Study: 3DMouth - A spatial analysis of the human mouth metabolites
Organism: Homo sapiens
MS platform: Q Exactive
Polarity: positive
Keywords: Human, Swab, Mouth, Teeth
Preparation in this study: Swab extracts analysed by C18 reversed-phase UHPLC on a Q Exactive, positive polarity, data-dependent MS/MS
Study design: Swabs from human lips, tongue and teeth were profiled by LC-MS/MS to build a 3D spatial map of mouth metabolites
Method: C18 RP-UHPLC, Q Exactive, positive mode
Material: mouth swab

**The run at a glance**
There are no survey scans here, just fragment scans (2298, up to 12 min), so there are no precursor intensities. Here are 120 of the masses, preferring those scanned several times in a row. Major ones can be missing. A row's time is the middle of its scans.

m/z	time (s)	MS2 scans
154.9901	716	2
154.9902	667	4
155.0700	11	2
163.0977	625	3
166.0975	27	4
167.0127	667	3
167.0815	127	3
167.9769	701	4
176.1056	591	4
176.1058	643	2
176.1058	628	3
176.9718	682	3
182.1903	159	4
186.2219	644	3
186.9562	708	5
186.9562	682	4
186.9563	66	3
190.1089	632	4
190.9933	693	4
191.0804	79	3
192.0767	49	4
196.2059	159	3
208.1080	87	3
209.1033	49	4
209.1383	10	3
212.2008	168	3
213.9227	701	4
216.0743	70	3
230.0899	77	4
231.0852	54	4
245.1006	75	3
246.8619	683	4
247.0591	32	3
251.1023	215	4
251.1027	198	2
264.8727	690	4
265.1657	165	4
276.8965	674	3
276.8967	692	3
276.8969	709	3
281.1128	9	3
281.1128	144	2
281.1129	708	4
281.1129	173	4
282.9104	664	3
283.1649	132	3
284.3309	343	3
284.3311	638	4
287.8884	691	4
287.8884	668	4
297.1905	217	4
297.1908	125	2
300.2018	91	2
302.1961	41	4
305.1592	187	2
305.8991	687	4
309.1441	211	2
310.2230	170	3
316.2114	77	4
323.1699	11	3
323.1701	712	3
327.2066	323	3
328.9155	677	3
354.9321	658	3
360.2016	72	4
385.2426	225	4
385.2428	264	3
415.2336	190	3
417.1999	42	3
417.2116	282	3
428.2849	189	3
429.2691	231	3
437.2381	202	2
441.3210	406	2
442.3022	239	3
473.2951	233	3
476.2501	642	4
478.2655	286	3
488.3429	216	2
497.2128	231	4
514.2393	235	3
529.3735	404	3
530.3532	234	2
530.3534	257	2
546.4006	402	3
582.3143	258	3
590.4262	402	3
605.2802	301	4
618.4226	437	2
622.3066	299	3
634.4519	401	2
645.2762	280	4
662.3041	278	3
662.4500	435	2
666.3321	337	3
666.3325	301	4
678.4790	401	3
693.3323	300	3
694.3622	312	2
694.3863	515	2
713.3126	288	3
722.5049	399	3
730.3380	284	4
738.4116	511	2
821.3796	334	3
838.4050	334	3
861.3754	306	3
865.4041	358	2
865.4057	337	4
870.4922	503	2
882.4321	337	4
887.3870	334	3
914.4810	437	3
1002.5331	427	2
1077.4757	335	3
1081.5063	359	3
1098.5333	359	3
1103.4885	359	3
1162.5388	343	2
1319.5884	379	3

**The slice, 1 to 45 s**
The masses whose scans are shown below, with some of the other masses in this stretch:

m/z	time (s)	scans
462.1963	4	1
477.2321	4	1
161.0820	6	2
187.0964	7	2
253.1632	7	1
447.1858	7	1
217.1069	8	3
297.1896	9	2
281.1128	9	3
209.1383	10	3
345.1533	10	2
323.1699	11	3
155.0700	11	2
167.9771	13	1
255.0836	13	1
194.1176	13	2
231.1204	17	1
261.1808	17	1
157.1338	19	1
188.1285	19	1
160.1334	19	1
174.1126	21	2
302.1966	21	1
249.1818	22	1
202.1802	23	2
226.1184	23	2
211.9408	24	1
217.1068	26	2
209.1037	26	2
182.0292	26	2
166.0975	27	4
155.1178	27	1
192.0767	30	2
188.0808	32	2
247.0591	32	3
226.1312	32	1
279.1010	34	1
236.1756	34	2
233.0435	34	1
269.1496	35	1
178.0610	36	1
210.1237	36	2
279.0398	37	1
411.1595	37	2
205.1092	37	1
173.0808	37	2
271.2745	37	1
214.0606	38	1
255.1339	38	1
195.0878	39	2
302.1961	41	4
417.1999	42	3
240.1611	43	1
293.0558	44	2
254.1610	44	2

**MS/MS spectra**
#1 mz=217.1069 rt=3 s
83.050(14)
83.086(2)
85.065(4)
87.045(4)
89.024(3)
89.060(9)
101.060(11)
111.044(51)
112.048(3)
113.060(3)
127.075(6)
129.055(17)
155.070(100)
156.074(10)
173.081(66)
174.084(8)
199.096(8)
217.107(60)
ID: Composition C10H17O5+; not identified further. Possibly formed in the source. (p = 0.99).
Fragment ions: 83.050 = C5H7O+ | 89.060 = C4H9O2+ | 101.060 = C5H9O2+ | 111.044 = C6H7O2+ | 127.075 = C7H11O2+ | 129.055 = C6H9O3+ | 199.096 = C10H15O4+ | 217.107 = C10H17O5+ (precursor)

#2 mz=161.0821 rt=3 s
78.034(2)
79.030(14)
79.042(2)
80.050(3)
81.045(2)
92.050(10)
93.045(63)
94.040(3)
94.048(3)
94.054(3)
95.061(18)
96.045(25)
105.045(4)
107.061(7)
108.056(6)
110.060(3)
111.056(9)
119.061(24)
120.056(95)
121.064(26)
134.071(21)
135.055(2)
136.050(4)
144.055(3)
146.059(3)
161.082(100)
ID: Composition C8H9N4+; not identified further. (p = 1.00).
Fragment ions: 79.030 = C4H3N2+ | 92.050 = C6H6N+ | 93.045 = C5H5N2+ | 95.061 = C5H7N2+ | 105.045 = C6H5N2+ | 107.061 = C6H7N2+ | 108.056 = C5H6N3+ | 119.061 = C7H7N2+ | 120.056 = C6H6N3+ | 134.071 = C7H8N3+ | 161.082 = C8H9N4+ (precursor)

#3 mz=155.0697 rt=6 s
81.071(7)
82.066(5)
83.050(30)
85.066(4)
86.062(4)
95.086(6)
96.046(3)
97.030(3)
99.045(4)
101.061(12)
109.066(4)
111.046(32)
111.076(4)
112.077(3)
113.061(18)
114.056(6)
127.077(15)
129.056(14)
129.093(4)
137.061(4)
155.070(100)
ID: Composition C8H11O3+; not identified further. Possibly formed in the source. (p = 0.91).
Fragment ions: 81.071 = C6H9+ | 83.050 = C5H7O+ | 85.066 = C5H9O+ | 97.030 = C5H5O2+ | 99.045 = C5H7O2+ | 101.061 = C5H9O2+ | 109.066 = C7H9O+ | 111.046 = C6H7O2+ | 113.061 = C6H9O2+ | 127.077 = C7H11O2+ | 129.056 = C6H9O3+ | 137.061 = C8H9O2+

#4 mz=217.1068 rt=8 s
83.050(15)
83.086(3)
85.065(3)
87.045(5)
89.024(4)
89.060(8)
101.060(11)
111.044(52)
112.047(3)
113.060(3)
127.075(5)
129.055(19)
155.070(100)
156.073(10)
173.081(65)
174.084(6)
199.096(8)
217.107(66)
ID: Composition C10H17O5+; not identified further. (p = 0.99).
Fragment ions: 83.050 = C5H7O+ | 87.045 = C4H7O2+ | 89.060 = C4H9O2+ | 101.060 = C5H9O2+ | 111.044 = C6H7O2+ | 127.075 = C7H11O2+ | 129.055 = C6H9O3+ | 199.096 = C10H15O4+ | 217.107 = C10H17O5+ (precursor)

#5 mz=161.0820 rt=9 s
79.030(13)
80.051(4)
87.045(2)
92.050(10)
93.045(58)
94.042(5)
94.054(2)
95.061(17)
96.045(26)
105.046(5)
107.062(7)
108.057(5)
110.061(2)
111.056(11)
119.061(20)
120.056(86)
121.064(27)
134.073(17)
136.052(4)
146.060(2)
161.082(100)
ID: Composition C8H9N4+; not identified further. (p = 1.00).
Fragment ions: 79.030 = C4H3N2+ | 80.051 = C5H6N+ | 92.050 = C6H6N+ | 93.045 = C5H5N2+ | 94.042 = C4H4N3+ | 95.061 = C5H7N2+ | 105.046 = C6H5N2+ | 107.062 = C6H7N2+ | 108.057 = C5H6N3+ | 119.061 = C7H7N2+ | 120.056 = C6H6N3+ | 134.073 = C7H8N3+ | 161.082 = C8H9N4+ (precursor)

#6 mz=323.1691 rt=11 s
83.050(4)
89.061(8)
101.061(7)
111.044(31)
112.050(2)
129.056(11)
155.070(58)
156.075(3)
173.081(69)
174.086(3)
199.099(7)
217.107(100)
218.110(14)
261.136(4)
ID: Composition C14H27O8+; not identified further. (p = 0.98). Class: Fatty Acyls.
Fragment ions: 83.050 = C5H7O+ | 89.061 = C4H9O2+ | 101.061 = C5H9O2+ | 111.044 = C6H7O2+ | 129.056 = C6H9O3+ | 217.107 = C10H17O5+

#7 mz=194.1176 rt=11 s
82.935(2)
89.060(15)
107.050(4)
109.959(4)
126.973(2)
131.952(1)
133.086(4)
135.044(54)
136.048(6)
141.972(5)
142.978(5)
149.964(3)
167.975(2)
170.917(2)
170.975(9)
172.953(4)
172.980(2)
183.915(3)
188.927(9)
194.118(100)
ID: Composition C11H16NO2+; not identified further. (p = 0.99).
Fragment ions: 107.050 = C7H7O+ | 135.044 = C8H7O2+ | 194.118 = C11H16NO2+ (precursor)

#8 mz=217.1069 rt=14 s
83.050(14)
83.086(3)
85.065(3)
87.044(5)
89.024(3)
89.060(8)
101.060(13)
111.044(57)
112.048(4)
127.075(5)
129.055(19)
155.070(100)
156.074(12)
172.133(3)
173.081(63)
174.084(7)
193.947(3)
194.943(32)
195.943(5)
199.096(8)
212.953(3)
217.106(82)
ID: Composition C10H17O5+; not identified further. (p = 0.99).
Fragment ions: 83.050 = C5H7O+ | 87.044 = C4H7O2+ | 89.060 = C4H9O2+ | 101.060 = C5H9O2+ | 111.044 = C6H7O2+ | 127.075 = C7H11O2+ | 129.055 = C6H9O3+ | 199.096 = C10H15O4+ | 217.106 = C10H17O5+ (precursor)

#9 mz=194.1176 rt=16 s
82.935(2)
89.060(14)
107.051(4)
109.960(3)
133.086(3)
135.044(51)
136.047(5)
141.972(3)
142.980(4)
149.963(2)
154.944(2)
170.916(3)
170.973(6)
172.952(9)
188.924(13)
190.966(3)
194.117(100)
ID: Composition C11H16NO2+; not identified further. (p = 0.99).
Fragment ions: 107.051 = C7H7O+ | 135.044 = C8H7O2+ | 194.117 = C11H16NO2+ (precursor)

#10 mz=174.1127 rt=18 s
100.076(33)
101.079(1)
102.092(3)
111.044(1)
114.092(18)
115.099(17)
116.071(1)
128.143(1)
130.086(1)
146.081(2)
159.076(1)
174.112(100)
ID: Composition C8H16NO3+; not identified further. (p = 0.99).
Fragment ions: 100.076 = C5H10NO+ | 102.092 = C5H12NO+ | 114.092 = C6H12NO+ | 116.071 = C5H10NO2+ | 146.081 = C6H12NO3+ | 174.112 = C8H16NO3+ (precursor)

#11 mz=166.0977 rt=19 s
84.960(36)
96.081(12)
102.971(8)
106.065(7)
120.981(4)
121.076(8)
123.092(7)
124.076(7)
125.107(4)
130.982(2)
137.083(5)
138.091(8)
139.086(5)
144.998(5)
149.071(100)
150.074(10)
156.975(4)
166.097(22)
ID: Likely formula C8H11N3O ([M+H]+, ion C8H12N3O+). (p = 0.97).
Structure candidates for C8H11N3O [M+H]+, most likely first: (3-amino-4-methylphenyl)urea, Cc1ccc(NC(N)=O)cc1N: 0.17 | (5-amino-2-methylphenyl)urea, Cc1ccc(N)cc1NC(N)=O: 0.03 | not listed: 0.80
Fragment ions: 96.081 = C6H10N+ | 106.065 = C7H8N+ | 121.076 = C7H9N2+ | 123.092 = C7H11N2+ | 124.076 = C7H10NO+ | 139.086 = C7H11N2O+ | 149.071 = C8H9N2O+ | 166.097 = C8H12N3O+ (precursor)

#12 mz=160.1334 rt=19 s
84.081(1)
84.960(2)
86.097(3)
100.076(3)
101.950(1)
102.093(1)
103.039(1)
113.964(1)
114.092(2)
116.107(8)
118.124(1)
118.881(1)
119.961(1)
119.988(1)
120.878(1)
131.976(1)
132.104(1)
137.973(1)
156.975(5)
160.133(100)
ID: Composition C8H18NO2+; not identified further. (p = 0.91).
Fragment ions: 84.081 = C5H10N+ | 86.097 = C5H12N+ | 100.076 = C5H10NO+ | 102.093 = C5H12NO+ | 114.092 = C6H12NO+ | 116.107 = C6H14NO+ | 118.124 = C6H16NO+ | 132.104 = C6H14NO2+ | 160.133 = C8H18NO2+ (precursor)

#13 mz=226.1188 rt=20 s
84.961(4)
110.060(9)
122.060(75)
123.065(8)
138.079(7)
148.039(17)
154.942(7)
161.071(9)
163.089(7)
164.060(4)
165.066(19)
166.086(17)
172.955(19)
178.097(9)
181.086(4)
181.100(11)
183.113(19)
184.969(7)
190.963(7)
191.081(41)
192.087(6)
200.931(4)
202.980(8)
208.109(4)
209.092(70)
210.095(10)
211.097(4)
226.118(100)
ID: Formula C10H15N3O3 ([M+H]+), rings plus double bonds: 5. No structure assigned.
Fragment ions: 110.060 = C6H8NO+ | 122.060 = C7H8NO+ | 148.039 = C8H6NO2+ | 161.071 = C9H9N2O+ | 163.089 = C9H11N2O+ | 165.066 = C8H9N2O2+ | 166.086 = C9H12NO2+ | 178.097 = C9H12N3O+ | 183.113 = C9H15N2O2+ | 191.081 = C10H11N2O2+ | 208.109 = C10H14N3O2+ | 209.092 = C10H13N2O3+ | 226.118 = C10H16N3O3+ (precursor)

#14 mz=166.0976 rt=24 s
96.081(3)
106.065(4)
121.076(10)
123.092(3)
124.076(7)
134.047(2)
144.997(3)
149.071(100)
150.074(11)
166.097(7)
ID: Likely formula C8H11N3O ([M+H]+, ion C8H12N3O+). (p = 0.82).
Structure candidates for C8H11N3O [M+H]+, most likely first: (3-amino-4-methylphenyl)urea, Cc1ccc(NC(N)=O)cc1N: 0.25 | (5-amino-2-methylphenyl)urea, Cc1ccc(N)cc1NC(N)=O: 0.11 | (3-amino-2-methylphenyl)urea, Cc1c(N)cccc1NC(N)=O: 0.03 | not listed: 0.61
Fragment ions: 106.065 = C7H8N+ | 121.076 = C7H9N2+ | 124.076 = C7H10NO+ | 149.071 = C8H9N2O+ | 166.097 = C8H12N3O+ (precursor)

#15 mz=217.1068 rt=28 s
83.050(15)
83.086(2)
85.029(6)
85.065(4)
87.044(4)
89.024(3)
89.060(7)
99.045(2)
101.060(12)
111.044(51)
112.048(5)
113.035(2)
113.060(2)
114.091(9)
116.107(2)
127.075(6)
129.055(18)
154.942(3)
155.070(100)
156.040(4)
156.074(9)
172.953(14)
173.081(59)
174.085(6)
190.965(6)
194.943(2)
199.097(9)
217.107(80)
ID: Composition C10H17O5+; not identified further. (p = 0.99).
Fragment ions: 83.050 = C5H7O+ | 85.029 = C4H5O2+ | 85.065 = C5H9O+ | 87.044 = C4H7O2+ | 89.060 = C4H9O2+ | 101.060 = C5H9O2+ | 111.044 = C6H7O2+ | 127.075 = C7H11O2+ | 129.055 = C6H9O3+ | 199.097 = C10H15O4+ | 217.107 = C10H17O5+ (precursor)

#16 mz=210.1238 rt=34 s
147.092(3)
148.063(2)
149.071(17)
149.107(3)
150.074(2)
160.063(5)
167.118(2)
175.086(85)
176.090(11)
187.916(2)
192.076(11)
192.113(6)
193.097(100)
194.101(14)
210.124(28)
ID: Likely formula C10H15N3O2 ([M+H]+, ion C10H16N3O2+). (p = 0.98). Class: Benzene and substituted derivatives.
Fragment ions: 149.071 = C8H9N2O+ | 175.086 = C10H11N2O+ | 192.113 = C10H14N3O+ | 193.097 = C10H13N2O2+ | 210.124 = C10H16N3O2+ (precursor)

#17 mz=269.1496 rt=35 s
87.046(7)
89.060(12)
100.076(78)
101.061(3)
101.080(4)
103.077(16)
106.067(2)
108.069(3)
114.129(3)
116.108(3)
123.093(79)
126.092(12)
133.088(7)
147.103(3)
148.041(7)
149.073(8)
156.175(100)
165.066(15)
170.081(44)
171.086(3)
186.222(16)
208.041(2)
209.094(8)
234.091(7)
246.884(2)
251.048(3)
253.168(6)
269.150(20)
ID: Losses from the precursor: C6H10O4 to 123.093. Small ions: 123.093 C7H11N2+, 103.077 C5H11O2+, 89.060 C4H9O2+, 87.046 C4H7O2+.

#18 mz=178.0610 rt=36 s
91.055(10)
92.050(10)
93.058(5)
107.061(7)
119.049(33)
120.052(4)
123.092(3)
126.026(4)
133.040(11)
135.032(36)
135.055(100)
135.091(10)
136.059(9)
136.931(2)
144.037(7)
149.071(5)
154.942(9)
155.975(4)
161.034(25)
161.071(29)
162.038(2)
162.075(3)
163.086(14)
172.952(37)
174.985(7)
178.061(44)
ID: Composition C8H8N3O2+; not identified further. (p = 0.97).
Fragment ions: 91.055 = C7H7+ | 92.050 = C6H6N+ | 107.061 = C6H7N2+ | 133.040 = C7H5N2O+ | 135.055 = C7H7N2O+ | 161.034 = C8H5N2O2+ | 178.061 = C8H8N3O2+ (precursor)

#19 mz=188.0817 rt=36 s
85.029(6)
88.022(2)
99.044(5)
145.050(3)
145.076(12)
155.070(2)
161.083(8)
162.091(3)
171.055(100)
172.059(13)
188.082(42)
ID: This mass peaks at the same time as that of scan 11, and the two masses fit one molecule, C8H11N3O, as [M+H]+ there and [M+Na]+ here. From this scan alone: Likely formula C10H9N3O ([M+H]+, ion C10H10N3O+). (p = 0.93).
Fragment ions: 145.076 = C9H9N2+ | 171.055 = C10H7N2O+ | 188.082 = C10H10N3O+ (precursor)

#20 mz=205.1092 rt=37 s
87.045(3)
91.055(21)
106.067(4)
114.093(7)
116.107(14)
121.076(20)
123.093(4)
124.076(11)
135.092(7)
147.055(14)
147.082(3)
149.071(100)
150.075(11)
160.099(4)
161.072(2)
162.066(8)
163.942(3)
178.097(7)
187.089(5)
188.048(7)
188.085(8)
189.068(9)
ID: Ion formula probably C10H13N4O+. Another ion of the same compound would help confirm this. (p = 0.55).
Fragment ions: 91.055 = C7H7+ | 106.067 = C7H8N+ | 121.076 = C7H9N2+ | 123.093 = C7H11N2+ | 124.076 = C7H10NO+ | 135.092 = C8H11N2+ | 147.055 = C8H7N2O+ | 149.071 = C8H9N2O+ | 162.066 = C8H8N3O+ | 178.097 = C9H12N3O+

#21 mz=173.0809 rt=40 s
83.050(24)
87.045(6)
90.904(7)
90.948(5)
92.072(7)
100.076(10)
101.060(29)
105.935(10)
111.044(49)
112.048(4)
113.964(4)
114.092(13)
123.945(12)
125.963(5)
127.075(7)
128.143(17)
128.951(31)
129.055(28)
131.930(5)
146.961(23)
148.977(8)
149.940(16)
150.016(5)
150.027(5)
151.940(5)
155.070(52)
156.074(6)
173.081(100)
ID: Composition C8H13O4+; not identified further. Possibly formed in the source. (p = 0.99).
Fragment ions: 83.050 = C5H7O+ | 87.045 = C4H7O2+ | 101.060 = C5H9O2+ | 111.044 = C6H7O2+ | 127.075 = C7H11O2+ | 129.055 = C6H9O3+

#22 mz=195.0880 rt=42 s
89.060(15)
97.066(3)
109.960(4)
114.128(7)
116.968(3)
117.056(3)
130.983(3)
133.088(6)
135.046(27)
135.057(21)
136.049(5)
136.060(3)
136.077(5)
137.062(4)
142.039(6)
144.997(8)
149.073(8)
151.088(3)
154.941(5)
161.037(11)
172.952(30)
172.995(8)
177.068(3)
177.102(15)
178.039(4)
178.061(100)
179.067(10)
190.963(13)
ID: Composition C8H11N4O2+; not identified further. (p = 0.91).
Fragment ions: 135.057 = C7H7N2O+ | 178.061 = C8H8N3O2+

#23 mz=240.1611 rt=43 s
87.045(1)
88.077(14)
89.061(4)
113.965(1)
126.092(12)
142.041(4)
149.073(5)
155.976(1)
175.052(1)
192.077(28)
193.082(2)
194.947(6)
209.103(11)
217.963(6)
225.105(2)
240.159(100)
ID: Small ions: 89.061 C4H9O2+, 88.077 C4H10NO+, 87.045 C4H7O2+.

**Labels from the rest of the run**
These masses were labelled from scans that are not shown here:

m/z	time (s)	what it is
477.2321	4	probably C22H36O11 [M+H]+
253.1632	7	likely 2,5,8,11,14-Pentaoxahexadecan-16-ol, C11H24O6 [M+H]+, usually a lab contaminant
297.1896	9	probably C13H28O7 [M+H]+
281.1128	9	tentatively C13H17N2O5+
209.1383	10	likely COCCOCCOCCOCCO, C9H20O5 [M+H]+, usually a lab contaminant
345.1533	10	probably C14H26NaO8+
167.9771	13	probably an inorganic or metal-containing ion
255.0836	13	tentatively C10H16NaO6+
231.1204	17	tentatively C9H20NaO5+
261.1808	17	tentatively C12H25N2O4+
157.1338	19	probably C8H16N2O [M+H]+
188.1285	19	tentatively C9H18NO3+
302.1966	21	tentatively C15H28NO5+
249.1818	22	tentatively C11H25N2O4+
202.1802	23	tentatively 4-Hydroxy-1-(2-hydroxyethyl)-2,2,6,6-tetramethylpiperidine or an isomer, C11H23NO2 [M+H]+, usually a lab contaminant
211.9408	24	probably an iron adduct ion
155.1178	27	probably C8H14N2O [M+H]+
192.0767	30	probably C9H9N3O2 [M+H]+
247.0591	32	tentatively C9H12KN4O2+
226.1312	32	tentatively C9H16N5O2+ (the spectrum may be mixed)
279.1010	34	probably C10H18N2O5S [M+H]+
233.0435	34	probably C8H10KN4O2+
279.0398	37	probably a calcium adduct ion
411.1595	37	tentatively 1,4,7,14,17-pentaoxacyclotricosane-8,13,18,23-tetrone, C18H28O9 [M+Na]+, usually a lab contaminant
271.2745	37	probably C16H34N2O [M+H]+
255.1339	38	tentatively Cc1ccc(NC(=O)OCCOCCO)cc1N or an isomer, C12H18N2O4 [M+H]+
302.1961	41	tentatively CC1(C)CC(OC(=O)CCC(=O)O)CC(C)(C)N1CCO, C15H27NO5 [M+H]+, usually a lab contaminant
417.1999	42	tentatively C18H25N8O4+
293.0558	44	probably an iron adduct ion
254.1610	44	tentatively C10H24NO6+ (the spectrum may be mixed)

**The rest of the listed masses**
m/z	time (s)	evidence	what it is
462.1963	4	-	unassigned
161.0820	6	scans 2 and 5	C8H9N4+
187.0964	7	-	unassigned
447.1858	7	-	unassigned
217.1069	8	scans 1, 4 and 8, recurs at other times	C10H17O5+ (perhaps background, or a peak's tail)
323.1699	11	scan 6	C14H27O8+
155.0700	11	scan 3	C8H11O3+
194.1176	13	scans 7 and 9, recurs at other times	C11H16NO2+ (perhaps background, or a peak's tail)
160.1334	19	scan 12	C8H18NO2+
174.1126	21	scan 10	C8H16NO3+
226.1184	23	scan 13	probably C10H15N3O3 [M+H]+
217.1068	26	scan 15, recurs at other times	C10H17O5+ (perhaps background, or a peak's tail)
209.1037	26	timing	probably [M+NH4]+ of the molecule that gives 192.0767 (C9H9N3O2)
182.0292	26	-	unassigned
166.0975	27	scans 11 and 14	probably C8H11N3O [M+H]+
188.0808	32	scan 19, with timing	probably C10H9N3O [M+H]+, though it may just be [M+Na]+ of the molecule that gives 166.0975 (C8H11N3O)
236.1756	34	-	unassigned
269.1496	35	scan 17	unassigned
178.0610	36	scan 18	C8H8N3O2+
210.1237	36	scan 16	probably C10H15N3O2 [M+H]+
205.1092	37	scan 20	tentatively C10H13N4O+
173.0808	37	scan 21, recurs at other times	C8H13O4+ (perhaps background, or a peak's tail)
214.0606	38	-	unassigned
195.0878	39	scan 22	C8H11N4O2+
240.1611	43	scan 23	unassigned

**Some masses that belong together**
- At 30 s, 2 masses probably come from one molecule, C9H9N3O2: 192.0767 [M+H]+ and 209.1037 [M+NH4]+.